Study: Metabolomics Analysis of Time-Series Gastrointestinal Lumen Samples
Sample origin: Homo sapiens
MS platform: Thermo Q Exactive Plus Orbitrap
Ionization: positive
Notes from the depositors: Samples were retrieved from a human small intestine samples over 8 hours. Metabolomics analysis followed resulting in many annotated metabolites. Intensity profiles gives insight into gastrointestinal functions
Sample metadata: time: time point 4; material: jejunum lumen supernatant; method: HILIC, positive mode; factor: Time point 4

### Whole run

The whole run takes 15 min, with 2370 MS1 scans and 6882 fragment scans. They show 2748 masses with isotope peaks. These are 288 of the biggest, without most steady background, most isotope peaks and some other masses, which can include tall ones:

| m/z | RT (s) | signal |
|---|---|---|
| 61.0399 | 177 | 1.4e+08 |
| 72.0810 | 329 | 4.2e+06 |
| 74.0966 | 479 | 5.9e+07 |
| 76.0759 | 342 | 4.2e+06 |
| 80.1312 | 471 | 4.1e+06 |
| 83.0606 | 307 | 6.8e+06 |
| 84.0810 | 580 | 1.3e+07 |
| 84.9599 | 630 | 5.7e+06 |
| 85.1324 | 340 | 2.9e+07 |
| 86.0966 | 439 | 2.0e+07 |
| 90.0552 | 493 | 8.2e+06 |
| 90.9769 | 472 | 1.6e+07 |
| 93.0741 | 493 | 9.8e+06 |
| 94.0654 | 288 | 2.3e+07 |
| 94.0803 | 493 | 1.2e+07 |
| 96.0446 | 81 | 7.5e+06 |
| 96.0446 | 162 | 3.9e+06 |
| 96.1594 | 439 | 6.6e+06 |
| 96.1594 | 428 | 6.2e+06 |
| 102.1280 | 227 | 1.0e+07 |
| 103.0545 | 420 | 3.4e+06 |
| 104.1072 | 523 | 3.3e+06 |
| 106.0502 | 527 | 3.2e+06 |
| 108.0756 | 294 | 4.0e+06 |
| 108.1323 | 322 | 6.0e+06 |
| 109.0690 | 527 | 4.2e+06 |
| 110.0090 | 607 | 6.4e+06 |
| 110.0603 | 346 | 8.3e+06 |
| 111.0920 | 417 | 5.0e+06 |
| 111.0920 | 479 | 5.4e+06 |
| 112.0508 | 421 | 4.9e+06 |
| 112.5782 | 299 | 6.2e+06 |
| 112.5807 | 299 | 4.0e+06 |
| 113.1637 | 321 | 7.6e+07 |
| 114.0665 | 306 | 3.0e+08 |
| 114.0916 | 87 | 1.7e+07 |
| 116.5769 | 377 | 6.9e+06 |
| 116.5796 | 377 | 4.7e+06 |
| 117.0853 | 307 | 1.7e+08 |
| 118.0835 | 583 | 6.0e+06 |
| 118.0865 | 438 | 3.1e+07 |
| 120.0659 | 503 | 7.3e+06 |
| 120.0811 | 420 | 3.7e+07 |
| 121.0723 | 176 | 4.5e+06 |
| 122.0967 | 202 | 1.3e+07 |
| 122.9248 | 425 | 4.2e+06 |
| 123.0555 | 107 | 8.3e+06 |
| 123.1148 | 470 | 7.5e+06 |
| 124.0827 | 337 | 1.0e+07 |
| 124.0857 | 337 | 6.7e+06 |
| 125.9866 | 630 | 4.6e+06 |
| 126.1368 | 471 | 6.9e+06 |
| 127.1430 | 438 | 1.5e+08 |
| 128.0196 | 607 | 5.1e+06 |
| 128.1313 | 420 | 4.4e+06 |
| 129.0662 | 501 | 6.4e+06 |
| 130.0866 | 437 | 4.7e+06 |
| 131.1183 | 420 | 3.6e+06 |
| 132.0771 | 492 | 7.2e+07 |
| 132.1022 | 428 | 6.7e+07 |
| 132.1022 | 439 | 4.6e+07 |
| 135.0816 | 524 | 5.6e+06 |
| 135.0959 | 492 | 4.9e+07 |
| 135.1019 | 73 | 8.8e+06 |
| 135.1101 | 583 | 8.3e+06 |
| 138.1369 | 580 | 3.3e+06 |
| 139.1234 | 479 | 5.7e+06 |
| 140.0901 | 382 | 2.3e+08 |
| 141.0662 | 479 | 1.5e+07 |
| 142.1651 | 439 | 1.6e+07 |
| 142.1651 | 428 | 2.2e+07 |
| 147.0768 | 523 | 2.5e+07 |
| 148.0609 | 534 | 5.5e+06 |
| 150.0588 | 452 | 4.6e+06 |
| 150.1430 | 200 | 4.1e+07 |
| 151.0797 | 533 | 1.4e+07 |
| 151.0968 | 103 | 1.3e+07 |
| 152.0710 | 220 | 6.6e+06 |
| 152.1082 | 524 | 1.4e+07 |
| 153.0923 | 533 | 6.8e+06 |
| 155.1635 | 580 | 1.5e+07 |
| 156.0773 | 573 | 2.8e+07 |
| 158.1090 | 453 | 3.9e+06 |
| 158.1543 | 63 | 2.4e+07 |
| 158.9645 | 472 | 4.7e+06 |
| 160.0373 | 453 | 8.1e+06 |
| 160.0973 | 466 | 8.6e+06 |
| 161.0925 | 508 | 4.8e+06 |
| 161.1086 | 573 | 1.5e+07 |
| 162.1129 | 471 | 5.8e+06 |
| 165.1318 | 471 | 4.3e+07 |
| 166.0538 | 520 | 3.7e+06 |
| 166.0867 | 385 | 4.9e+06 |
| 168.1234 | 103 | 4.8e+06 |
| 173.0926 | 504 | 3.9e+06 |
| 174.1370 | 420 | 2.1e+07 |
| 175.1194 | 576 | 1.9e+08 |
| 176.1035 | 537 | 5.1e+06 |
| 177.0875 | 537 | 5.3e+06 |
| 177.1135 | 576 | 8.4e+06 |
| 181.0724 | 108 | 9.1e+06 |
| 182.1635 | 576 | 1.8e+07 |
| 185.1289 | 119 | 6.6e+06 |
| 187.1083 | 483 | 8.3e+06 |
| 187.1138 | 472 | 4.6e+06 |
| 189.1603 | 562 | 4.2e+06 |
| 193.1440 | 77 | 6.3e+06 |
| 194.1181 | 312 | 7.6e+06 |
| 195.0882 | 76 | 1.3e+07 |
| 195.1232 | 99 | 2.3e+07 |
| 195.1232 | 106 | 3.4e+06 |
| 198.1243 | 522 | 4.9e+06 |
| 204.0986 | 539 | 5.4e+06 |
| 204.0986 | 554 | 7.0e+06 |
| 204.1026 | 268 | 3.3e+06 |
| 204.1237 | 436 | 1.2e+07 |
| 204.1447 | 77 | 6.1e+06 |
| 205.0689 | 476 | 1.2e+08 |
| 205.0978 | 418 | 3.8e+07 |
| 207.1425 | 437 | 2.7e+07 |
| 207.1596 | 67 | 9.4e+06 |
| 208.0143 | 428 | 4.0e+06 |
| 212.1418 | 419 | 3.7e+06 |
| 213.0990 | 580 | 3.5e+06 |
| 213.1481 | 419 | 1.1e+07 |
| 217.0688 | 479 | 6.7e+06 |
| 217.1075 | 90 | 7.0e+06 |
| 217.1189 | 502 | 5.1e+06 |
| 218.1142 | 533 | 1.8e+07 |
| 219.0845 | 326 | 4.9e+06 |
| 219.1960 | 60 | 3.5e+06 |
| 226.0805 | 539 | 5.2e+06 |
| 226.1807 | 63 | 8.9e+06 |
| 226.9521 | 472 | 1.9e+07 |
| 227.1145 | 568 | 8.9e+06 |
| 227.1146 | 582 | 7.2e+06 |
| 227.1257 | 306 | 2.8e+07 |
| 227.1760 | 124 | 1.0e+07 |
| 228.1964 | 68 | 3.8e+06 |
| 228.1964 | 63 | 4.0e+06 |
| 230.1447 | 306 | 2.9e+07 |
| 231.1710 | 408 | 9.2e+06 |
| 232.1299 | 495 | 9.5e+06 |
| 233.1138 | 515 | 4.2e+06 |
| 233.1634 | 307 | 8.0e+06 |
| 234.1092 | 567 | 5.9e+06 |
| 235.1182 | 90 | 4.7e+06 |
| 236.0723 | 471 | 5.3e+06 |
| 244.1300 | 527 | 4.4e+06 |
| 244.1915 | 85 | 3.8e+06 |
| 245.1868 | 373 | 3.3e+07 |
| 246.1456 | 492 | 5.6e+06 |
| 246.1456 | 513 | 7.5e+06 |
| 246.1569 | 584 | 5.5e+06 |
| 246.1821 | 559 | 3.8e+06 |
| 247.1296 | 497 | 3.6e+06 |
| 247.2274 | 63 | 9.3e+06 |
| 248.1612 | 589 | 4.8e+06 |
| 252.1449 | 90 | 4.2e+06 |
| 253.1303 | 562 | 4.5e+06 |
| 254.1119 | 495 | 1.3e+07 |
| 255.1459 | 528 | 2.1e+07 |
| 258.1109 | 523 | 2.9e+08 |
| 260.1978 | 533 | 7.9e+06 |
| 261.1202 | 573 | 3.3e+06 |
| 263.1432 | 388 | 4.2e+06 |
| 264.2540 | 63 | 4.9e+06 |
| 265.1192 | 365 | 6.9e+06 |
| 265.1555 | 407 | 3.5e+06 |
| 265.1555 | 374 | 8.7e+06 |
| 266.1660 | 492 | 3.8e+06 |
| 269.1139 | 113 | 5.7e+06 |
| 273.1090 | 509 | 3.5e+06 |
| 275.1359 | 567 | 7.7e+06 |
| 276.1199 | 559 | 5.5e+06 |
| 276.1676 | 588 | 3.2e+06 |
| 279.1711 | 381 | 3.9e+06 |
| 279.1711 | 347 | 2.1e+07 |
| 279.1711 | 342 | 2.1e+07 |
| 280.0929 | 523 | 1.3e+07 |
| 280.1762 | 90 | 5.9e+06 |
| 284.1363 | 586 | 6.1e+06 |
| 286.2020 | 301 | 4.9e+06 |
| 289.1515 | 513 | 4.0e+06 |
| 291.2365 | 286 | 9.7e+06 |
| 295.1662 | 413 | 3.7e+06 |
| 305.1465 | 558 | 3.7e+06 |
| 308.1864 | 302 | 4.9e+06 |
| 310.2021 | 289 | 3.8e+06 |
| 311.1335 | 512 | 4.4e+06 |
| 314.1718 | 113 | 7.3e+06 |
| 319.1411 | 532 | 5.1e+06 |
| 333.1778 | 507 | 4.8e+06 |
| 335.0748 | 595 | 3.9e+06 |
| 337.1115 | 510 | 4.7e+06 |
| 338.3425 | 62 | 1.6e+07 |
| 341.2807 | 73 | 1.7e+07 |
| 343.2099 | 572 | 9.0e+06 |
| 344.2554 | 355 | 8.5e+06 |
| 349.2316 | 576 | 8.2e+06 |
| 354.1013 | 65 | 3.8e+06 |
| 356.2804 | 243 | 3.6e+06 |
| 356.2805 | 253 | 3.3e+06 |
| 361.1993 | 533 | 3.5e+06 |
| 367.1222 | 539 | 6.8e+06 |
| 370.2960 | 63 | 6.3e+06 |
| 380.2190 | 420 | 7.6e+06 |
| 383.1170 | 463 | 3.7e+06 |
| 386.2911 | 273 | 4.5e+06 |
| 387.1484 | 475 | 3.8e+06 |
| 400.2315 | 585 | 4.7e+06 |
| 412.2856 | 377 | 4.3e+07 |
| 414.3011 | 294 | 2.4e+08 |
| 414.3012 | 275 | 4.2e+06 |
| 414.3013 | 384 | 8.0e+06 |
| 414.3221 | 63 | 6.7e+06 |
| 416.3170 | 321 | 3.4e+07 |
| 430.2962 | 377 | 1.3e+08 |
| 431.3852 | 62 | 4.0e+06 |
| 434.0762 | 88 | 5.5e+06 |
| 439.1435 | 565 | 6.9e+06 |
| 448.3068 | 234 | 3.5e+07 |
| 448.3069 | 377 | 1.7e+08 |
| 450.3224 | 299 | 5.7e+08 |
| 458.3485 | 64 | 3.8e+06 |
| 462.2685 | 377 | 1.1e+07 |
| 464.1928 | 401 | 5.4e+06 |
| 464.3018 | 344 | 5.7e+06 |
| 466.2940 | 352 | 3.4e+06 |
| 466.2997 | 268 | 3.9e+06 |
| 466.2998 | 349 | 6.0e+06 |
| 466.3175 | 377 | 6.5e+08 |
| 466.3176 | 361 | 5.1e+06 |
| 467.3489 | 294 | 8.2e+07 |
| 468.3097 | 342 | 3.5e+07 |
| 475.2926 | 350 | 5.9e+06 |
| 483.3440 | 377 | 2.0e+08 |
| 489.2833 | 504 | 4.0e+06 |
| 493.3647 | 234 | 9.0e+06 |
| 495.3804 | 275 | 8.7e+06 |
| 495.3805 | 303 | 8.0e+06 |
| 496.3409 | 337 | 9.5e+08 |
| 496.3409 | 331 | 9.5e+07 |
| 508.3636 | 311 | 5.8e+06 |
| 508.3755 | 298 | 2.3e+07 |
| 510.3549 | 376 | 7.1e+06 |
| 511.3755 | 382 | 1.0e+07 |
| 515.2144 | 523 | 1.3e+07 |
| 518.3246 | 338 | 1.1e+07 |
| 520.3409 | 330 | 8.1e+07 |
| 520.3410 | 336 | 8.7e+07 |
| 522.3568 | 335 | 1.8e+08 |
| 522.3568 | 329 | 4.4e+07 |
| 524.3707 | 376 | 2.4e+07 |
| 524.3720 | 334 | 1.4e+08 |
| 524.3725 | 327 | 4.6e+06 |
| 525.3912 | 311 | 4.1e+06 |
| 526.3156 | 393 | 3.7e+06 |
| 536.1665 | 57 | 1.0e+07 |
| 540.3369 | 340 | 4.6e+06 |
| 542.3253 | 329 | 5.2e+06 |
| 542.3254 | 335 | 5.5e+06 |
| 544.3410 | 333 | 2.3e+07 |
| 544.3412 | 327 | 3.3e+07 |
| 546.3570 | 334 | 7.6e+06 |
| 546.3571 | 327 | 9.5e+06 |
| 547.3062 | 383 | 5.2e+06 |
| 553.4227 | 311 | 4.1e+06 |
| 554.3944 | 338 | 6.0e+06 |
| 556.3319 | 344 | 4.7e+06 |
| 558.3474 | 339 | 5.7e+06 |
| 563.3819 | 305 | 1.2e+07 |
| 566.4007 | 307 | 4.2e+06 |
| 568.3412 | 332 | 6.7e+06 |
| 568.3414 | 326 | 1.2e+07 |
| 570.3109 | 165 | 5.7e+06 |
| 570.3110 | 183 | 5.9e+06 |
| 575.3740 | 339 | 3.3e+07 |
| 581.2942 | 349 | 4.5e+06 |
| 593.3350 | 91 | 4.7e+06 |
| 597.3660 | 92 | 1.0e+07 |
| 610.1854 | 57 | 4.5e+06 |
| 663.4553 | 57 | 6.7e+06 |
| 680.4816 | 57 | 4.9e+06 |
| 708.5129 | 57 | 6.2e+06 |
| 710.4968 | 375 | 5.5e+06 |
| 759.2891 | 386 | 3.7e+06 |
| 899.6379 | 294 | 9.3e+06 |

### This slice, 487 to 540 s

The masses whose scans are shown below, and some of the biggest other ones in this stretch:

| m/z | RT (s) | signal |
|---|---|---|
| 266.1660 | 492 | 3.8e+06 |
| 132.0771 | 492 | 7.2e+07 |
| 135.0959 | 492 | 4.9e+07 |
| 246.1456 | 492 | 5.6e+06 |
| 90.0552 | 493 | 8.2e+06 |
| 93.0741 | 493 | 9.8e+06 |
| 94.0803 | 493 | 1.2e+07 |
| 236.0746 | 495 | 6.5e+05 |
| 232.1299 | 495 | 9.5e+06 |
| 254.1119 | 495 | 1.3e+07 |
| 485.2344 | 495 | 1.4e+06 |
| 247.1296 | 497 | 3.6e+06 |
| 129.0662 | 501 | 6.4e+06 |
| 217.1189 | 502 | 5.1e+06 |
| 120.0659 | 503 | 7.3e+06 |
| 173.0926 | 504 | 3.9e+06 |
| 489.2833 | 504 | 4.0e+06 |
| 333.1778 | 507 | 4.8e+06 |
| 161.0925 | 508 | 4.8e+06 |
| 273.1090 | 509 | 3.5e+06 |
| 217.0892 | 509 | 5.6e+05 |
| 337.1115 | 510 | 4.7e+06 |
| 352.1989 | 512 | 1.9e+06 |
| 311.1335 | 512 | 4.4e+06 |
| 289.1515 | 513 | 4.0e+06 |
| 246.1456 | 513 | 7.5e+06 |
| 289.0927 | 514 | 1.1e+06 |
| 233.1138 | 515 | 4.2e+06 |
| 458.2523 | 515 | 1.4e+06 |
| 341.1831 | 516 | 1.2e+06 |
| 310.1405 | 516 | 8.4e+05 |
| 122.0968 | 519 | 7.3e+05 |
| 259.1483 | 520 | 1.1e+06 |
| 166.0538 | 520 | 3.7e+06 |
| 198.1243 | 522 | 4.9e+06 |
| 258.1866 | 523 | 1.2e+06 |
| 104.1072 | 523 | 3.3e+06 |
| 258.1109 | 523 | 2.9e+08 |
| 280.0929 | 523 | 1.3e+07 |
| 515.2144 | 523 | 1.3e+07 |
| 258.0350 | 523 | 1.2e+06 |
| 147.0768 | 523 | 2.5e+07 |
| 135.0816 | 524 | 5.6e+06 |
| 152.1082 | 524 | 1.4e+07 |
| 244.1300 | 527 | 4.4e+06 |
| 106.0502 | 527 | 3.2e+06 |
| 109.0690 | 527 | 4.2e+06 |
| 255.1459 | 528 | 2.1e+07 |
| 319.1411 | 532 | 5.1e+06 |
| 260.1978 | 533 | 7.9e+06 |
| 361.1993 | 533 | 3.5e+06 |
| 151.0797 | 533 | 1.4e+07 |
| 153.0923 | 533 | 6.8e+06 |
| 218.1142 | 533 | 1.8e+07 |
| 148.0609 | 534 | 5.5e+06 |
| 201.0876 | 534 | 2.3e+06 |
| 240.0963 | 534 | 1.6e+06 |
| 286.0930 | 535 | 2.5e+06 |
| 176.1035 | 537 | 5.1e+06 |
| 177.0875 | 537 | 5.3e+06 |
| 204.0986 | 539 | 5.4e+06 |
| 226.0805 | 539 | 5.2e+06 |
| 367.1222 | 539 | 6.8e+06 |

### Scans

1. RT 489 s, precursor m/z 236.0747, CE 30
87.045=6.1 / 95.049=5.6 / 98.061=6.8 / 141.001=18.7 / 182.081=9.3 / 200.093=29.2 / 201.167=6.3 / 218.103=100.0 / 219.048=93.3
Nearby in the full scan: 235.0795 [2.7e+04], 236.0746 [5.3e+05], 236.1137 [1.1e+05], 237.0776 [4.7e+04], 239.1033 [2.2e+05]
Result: Precursor loses NH3 to 219.048. Ion formula probably C12H14NO2S+. This scan alone may not settle the call.

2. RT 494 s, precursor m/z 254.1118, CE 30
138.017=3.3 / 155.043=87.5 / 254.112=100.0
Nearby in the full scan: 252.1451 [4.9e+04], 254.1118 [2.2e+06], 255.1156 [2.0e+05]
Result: [M+Na]+ of C9H17N3O4; a weak lead is H-Val-Asn-OH, CC(C)C(N)C(=O)NC(CC(N)=O)C(=O)O or something close to it. Likely class: Carboxylic acids and derivatives.

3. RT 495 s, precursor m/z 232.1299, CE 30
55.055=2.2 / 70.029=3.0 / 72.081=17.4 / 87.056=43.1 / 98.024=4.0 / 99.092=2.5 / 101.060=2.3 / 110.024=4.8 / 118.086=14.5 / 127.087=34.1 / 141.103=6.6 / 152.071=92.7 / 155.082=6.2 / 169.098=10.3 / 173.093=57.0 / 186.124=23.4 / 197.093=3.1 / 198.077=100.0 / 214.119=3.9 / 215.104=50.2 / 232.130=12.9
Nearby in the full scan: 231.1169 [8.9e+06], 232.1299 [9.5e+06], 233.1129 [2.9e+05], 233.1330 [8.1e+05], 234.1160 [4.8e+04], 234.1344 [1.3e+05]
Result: Appears at about the same time as scan 2, and together they fit one molecule, C9H17N3O4, as [M+Na]+ there and [M+H]+ here. So this ion is probably C9H18N3O4+.
Candidates for C9H17N3O4 [M+H]+, with the chance of each:
- Asn-Val, CC(C)C(NC(=O)C(N)CC(N)=O)C(=O)O (32%)
- none of these (68%)

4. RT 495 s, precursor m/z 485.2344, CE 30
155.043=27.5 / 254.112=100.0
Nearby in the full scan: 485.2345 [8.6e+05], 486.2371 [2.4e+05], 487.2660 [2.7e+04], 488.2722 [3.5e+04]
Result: Appears at about the same time as scan 2, and the two masses fit one molecule, C9H17N3O4, as [M+Na]+ there and [2M+Na]+ here. [2M+Na]+ of C9H17N3O4; a weak lead is H-Val-Asn-OH, CC(C)C(N)C(=O)NC(CC(N)=O)C(=O)O or something close to it. Likely class: Carboxylic acids and derivatives. This ion alone may not settle the call.

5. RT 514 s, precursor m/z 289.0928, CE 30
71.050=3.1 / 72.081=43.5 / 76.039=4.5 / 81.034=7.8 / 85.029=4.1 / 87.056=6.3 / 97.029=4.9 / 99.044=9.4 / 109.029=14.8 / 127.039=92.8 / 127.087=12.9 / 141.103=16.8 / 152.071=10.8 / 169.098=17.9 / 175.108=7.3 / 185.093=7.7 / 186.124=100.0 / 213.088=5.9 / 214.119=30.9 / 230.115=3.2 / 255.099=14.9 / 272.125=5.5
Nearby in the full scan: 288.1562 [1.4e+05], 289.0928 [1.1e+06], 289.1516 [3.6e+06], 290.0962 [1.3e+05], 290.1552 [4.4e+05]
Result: Precursor loses C6H10O5 to 127.039. Ion formula probably C12H17O8+. Some main peaks are unassigned, so the spectrum may be mixed. The spectrum may be mixed.

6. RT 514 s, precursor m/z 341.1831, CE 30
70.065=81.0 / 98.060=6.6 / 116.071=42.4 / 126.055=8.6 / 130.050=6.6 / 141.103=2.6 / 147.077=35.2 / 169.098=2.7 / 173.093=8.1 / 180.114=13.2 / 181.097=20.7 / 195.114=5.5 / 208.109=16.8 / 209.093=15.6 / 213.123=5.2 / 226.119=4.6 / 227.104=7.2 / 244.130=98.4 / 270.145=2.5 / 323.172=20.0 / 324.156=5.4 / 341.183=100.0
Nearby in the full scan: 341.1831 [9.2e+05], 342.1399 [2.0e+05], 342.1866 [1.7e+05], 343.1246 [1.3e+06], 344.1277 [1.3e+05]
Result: Precursor loses H2O to 323.172. Fragments: 244.130 C10H18N3O4+, 147.077 C5H11N2O3+, 116.071 C5H10NO2+, 70.065 C4H8N+. [M+H]+ of C15H24N4O5; probably Pro-Pro-Gln, NC(=O)CCC(NC(=O)C1CCCN1C(=O)C1CCCN1)C(=O)O or a near isomer. Likely class: Polypeptides.

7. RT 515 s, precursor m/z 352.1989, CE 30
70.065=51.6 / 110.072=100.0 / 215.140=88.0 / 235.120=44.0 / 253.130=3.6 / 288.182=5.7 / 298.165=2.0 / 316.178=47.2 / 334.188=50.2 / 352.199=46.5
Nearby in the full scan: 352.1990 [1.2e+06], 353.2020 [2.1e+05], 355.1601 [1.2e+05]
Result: Precursor loses H2O to 334.188, 2 H2O to 316.178. Fragment formulas: 215.140 C10H19N2O3+, 110.072 C5H8N3+. [M+H]+ of C16H25N5O4; a weak lead is CC(C)C(NC(=O)C1CCCN1C(=O)C(N)Cc1cnc[nH]1)C(=O)O or something close to it.
Candidates for C16H25N5O4 [M+H]+, with the chance of each:
- CC(C)C(NC(=O)C1CCCN1C(=O)C(N)Cc1cnc[nH]1)C(=O)O (35%)
- CC(C)C(NC(=O)C(Cc1cnc[nH]1)NC(=O)C1CCCN1)C(=O)O (8%)
- none of these (57%)

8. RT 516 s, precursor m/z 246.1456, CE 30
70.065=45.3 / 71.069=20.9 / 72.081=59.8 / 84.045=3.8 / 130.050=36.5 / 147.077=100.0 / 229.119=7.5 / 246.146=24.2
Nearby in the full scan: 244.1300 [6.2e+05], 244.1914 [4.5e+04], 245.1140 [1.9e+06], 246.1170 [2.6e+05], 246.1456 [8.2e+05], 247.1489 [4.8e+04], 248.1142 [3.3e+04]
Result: Assigned ions: 147.077 C5H11N2O3+, 72.081 C4H10N+. [M+H]+ of C10H19N3O4; a weak lead is H-Val-Gln-OH, CC(C)C(N)C(=O)NC(CCC(N)=O)C(=O)O or something close to it. Likely class: Carboxylic acids and derivatives.

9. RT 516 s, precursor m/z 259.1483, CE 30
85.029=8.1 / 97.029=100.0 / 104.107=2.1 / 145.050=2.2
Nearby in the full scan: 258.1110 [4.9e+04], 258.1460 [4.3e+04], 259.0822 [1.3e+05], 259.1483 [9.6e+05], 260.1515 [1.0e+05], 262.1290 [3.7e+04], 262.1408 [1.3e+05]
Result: Fragments with one fitting formula: 97.029 C5H5O2+, 85.029 C4H5O2+. Formula: undetermined. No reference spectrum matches.

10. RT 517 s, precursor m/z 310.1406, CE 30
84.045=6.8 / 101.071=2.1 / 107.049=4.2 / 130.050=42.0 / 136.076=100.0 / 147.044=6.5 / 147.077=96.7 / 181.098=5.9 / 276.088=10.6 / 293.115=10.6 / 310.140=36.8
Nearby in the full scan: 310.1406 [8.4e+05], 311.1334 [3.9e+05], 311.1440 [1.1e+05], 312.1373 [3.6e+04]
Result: Precursor loses NH3 to 293.115. Peaks explained: 293.115 C14H17N2O5+, 147.077 C5H11N2O3+, 136.076 C8H10NO+, 130.050 C5H8NO3+. [M+H]+ of C14H19N3O5; probably tyrosylglutamine, NC(=O)CCC(NC(=O)C(N)Cc1ccc(O)cc1)C(=O)O or a near isomer. Likely class: Carboxylic acids and derivatives.

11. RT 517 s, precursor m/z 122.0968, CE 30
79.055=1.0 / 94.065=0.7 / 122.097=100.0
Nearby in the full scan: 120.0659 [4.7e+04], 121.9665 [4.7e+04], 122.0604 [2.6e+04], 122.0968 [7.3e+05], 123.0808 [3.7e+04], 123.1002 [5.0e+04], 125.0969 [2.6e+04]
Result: Precursor loses C2H4 to 94.065. C8H12N+; most likely C8H11N as [M+H]+. No structure assigned. This scan alone may not settle the call.
Candidates for C8H11N [M+H]+, with the chance of each:
- 5-Ethyl-2-methylpyridine, CCc1ccc(C)nc1 (33%)
- 2,4,6-Trimethylpyridine, Cc1cc(C)nc(C)c1 (5%)
- 2-Ethylaniline, CCc1ccccc1N (5%)
- none of these (57%)

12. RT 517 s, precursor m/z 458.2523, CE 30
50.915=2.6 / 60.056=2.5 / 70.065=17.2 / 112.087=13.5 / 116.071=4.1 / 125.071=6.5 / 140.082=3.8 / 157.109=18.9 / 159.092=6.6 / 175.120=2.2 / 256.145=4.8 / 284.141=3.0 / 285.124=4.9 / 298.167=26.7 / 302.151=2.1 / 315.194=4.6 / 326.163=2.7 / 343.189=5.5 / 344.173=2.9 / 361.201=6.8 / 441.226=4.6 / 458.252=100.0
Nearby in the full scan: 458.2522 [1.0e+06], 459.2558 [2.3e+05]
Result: Precursor loses NH3 to 441.226. [M+H]+ of C22H31N7O4; a weak lead is NC(N)=NCCCC(N)C(=O)NC(Cc1c[nH]c2ccccc12)C(=O)N1CCCC1C(=O)O or something close to it. Likely class: Carboxylic acids and derivatives.

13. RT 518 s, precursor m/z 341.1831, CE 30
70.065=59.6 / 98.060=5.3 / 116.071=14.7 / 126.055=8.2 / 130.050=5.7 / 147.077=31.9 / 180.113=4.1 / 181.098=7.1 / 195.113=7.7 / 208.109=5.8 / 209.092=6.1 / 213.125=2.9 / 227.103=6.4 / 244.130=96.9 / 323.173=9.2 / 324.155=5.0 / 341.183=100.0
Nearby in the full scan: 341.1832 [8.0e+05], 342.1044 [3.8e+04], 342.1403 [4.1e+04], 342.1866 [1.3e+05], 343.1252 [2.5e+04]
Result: Assigned product ions: 244.130 C10H18N3O4+, 147.077 C5H11N2O3+, 70.065 C4H8N+. [M+H]+ of C15H24N4O5; probably Pro-Pro-Gln, NC(=O)CCC(NC(=O)C1CCCN1C(=O)C1CCCN1)C(=O)O or a near isomer. Likely class: Polypeptides.

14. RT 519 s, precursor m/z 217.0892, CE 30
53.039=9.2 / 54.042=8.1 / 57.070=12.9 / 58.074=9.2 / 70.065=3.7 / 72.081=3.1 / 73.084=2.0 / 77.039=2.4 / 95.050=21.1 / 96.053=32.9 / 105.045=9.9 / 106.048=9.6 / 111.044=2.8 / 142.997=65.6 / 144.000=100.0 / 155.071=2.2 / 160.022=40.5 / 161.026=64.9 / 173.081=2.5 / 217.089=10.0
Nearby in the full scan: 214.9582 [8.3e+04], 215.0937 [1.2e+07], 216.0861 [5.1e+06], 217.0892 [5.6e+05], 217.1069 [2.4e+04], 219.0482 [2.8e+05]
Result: Probably not a sample metabolite as such: magnesium adduct ion, MgC4H16N3O4Na+.

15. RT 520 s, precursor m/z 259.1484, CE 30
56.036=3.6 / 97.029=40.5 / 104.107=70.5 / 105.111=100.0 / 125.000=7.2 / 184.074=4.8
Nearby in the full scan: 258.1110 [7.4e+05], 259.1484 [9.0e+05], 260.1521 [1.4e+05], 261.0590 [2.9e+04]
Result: Fragments with one fitting formula: 104.107 C5H14NO+, 97.029 C5H5O2+. Commonly read as 104.107 (choline), though other structures fit. Formula: undetermined. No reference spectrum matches.

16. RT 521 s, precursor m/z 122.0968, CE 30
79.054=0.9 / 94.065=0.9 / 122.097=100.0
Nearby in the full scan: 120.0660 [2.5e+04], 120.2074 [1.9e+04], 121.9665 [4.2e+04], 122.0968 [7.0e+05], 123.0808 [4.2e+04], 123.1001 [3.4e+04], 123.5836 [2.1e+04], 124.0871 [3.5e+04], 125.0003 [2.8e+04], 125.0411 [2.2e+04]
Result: Precursor loses C2H4 to 94.065. The ion is C8H12N+. This scan alone may not settle the call.

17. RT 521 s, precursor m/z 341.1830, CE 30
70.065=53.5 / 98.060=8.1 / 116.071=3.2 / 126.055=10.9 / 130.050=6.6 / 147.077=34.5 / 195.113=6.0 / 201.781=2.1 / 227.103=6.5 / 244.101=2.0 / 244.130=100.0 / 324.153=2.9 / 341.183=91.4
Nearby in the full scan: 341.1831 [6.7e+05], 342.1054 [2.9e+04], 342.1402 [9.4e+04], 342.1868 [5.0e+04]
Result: Fragments: 244.130 C10H18N3O4+, 147.077 C5H11N2O3+, 70.065 C4H8N+. [M+H]+ of C15H24N4O5; probably Pro-Pro-Gln, NC(=O)CCC(NC(=O)C1CCCN1C(=O)C1CCCN1)C(=O)O or a near isomer. Likely class: Polypeptides.

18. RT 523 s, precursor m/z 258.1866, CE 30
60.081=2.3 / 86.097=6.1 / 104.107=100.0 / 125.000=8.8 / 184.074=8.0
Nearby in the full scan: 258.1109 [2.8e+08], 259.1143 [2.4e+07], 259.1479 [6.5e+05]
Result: Fragments with one fitting formula: 86.097 C5H12N+. Formula candidates: C17H24NO+, score 0.31. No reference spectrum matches. The spectrum may be mixed.

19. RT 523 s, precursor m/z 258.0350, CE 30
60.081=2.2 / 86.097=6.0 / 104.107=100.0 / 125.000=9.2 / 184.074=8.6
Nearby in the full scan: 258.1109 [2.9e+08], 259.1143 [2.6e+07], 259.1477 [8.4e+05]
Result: Formula: undetermined. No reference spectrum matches. The spectrum may be mixed.

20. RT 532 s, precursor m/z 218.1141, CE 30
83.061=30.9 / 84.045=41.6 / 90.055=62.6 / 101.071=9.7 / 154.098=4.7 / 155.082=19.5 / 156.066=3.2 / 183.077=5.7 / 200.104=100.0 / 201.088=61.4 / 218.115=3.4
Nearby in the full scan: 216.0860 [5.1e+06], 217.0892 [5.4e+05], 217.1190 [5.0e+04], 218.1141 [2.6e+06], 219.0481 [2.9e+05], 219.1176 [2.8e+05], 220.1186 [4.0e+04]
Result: Precursor loses NH3 to 201.088, H2O to 200.104. [M+H]+ of C8H15N3O4; a weak lead is H-Gln-Ala-OH, CC(NC(=O)C(N)CCC(N)=O)C(=O)O or something close to it. Likely class: Carboxylic acids and derivatives.

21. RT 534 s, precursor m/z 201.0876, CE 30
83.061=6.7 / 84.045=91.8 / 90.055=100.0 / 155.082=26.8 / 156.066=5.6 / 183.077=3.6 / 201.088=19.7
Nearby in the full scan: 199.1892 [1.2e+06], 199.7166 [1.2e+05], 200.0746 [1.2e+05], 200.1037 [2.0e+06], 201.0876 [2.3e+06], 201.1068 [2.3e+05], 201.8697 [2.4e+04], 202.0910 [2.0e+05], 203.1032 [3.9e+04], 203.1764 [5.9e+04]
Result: Appears at about the same time as scan 20, and together they fit one molecule, C8H15N3O4, as [M+H]+ there and [M+H-NH3]+ here. That would make the ion C8H13N2O4+.

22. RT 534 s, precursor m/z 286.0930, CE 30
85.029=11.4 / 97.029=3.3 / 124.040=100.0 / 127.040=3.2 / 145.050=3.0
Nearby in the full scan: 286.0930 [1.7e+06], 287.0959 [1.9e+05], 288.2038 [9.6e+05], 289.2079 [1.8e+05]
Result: The ion is C12H16NO7+.
Candidates for C12H16NO7 [M]+, with the chance of each:
- N-Glucosylnicotinate, O=C(O)c1ccc[n+](C2OC(CO)C(O)C(O)C2O)c1 (42%)
- none of these (58%)

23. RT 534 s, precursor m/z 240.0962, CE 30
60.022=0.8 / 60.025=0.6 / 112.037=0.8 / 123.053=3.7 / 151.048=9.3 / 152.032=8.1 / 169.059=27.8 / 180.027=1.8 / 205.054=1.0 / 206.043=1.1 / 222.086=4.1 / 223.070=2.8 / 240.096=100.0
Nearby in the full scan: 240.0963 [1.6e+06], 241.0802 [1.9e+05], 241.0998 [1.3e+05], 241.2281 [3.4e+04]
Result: Elutes with scan 20, and the two masses fit one molecule, C8H15N3O4, as [M+H]+ there and [M+Na]+ here. Going by this scan only: [M+Na]+ of C8H15N3O4: Alanyl-l-glutamine, CC(N)C(=O)NC(CCC(N)=O)C(=O)O, or an isomer much like it. Likely class: Carboxylic acids and derivatives.

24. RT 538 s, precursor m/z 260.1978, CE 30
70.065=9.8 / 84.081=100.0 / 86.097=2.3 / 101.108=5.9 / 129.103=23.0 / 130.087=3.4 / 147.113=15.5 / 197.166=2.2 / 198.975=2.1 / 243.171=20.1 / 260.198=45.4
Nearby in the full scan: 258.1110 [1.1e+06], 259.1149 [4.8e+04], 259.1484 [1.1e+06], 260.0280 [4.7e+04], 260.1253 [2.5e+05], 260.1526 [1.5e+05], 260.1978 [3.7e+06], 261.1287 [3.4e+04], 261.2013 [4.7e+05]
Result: H-Lys-Leu-OH, C12H25N3O3, [M+H]+, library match (level 2). SMILES CC(C)CC(NC(=O)C(N)CCCCN)C(=O)O Could also be Lysyl-Isoleucine (CCC(C)C(NC(=O)C(N)CCCCN)C(=O)O). Class: Carboxylic acids and derivatives.

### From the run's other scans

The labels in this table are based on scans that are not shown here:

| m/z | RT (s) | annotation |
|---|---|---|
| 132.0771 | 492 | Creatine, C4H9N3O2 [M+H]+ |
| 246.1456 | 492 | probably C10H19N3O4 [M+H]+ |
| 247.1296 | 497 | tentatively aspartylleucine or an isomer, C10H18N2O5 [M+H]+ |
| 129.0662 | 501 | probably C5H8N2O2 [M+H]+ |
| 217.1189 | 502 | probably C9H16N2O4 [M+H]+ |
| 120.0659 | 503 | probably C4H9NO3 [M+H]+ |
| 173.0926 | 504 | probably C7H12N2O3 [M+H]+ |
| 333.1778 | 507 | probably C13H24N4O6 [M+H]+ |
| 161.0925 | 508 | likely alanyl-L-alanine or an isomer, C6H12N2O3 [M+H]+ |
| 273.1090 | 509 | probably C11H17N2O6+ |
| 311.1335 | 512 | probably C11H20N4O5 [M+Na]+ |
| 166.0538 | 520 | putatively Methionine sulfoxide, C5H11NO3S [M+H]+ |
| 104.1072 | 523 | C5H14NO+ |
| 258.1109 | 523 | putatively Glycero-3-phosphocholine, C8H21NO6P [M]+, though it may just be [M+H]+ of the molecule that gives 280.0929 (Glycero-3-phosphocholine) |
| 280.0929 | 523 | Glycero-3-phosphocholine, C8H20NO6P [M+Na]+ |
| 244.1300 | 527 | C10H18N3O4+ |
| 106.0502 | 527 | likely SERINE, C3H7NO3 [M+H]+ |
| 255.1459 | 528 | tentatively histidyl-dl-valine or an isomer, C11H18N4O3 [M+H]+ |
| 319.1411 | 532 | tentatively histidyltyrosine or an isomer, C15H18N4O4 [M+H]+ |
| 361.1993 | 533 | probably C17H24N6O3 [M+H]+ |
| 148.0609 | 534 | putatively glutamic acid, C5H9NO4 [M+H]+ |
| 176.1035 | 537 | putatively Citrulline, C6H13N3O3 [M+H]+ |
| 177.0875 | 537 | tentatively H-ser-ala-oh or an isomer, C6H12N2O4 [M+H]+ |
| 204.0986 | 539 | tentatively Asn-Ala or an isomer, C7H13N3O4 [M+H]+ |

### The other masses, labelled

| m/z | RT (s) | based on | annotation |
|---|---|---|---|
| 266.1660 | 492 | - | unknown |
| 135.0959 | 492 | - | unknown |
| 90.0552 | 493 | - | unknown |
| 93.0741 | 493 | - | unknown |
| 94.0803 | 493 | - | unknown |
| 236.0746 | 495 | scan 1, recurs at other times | tentatively C12H14NO2S+ (perhaps background, or a peak's tail) |
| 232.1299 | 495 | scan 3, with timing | probably [M+H]+ of the molecule that gives 254.1119 (tentatively H-Val-Asn-OH or an isomer) |
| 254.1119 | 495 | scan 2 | tentatively H-Val-Asn-OH or an isomer, C9H17N3O4 [M+Na]+ |
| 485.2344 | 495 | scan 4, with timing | probably [2M+Na]+ of the molecule that gives 254.1119 (tentatively H-Val-Asn-OH or an isomer) |
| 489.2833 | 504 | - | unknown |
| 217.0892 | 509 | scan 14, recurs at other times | probably a magnesium adduct ion (perhaps background, or a peak's tail) |
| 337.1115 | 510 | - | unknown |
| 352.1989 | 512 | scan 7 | tentatively CC(C)C(NC(=O)C1CCCN1C(=O)C(N)Cc1cnc[nH]1)C(=O)O or an isomer, C16H25N5O4 [M+H]+ |
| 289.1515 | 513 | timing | probably [M+H]+ of the molecule that gives 311.1335 (C11H20N4O5) |
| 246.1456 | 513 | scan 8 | tentatively H-Val-Gln-OH or an isomer, C10H19N3O4 [M+H]+ |
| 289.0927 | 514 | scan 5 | tentatively C12H17O8+ (the spectrum may be mixed) |
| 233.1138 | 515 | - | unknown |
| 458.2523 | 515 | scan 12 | tentatively NC(N)=NCCCC(N)C(=O)NC(Cc1c[nH]c2ccccc12)C(=O)N1CCCC1C(=O)O or an isomer, C22H31N7O4 [M+H]+ |
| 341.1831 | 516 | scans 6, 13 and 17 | likely Pro-Pro-Gln or an isomer, C15H24N4O5 [M+H]+ |
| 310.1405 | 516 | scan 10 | likely tyrosylglutamine or an isomer, C14H19N3O5 [M+H]+ |
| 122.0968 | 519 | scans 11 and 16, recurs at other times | probably C8H11N [M+H]+ (perhaps background, or a peak's tail) |
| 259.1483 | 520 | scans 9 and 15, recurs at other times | unknown (perhaps background, or a peak's tail) |
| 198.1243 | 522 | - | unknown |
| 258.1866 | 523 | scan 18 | unknown |
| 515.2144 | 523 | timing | probably [2M+H]+ of the molecule that gives 280.0929 (Glycero-3-phosphocholine) |
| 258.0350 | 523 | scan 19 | unknown |
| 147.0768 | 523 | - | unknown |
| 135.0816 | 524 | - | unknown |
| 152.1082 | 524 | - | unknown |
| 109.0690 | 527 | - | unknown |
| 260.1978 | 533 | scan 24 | putatively H-Lys-Leu-OH or an isomer, C12H25N3O3 [M+H]+ |
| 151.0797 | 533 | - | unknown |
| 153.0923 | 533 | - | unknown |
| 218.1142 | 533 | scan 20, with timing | tentatively H-Gln-Ala-OH or an isomer, C8H15N3O4 [M+H]+, though it may just be [M+H]+ of the molecule that gives 240.0963 (Alanyl-l-glutamine or an isomer) |
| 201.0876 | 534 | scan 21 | C8H13N2O4+ |
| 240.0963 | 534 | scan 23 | Alanyl-l-glutamine or an isomer, C8H15N3O4 [M+Na]+ |
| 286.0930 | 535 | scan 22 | C12H16NO7+ |
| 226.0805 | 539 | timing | probably [M+Na]+ of the molecule that gives 204.0986 (tentatively Asn-Ala or an isomer) |
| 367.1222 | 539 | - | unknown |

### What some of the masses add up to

- At 495 s, 3 masses probably come from one molecule, tentatively H-Val-Asn-OH or an isomer (C9H17N3O4): 254.1119 [M+Na]+, 232.1299 [M+H]+ and 485.2344 [2M+Na]+.
- At 512 s, 2 masses probably come from one molecule, C11H20N4O5: 311.1335 [M+Na]+ and 289.1515 [M+H]+.
- At 523 s, 2 masses probably come from one molecule, Glycero-3-phosphocholine (C8H20NO6P): 280.0929 [M+Na]+ and 515.2144 [2M+H]+.
- At 539 s, 2 masses probably come from one molecule, tentatively Asn-Ala or an isomer (C7H13N3O4): 204.0986 [M+H]+ and 226.0805 [M+Na]+.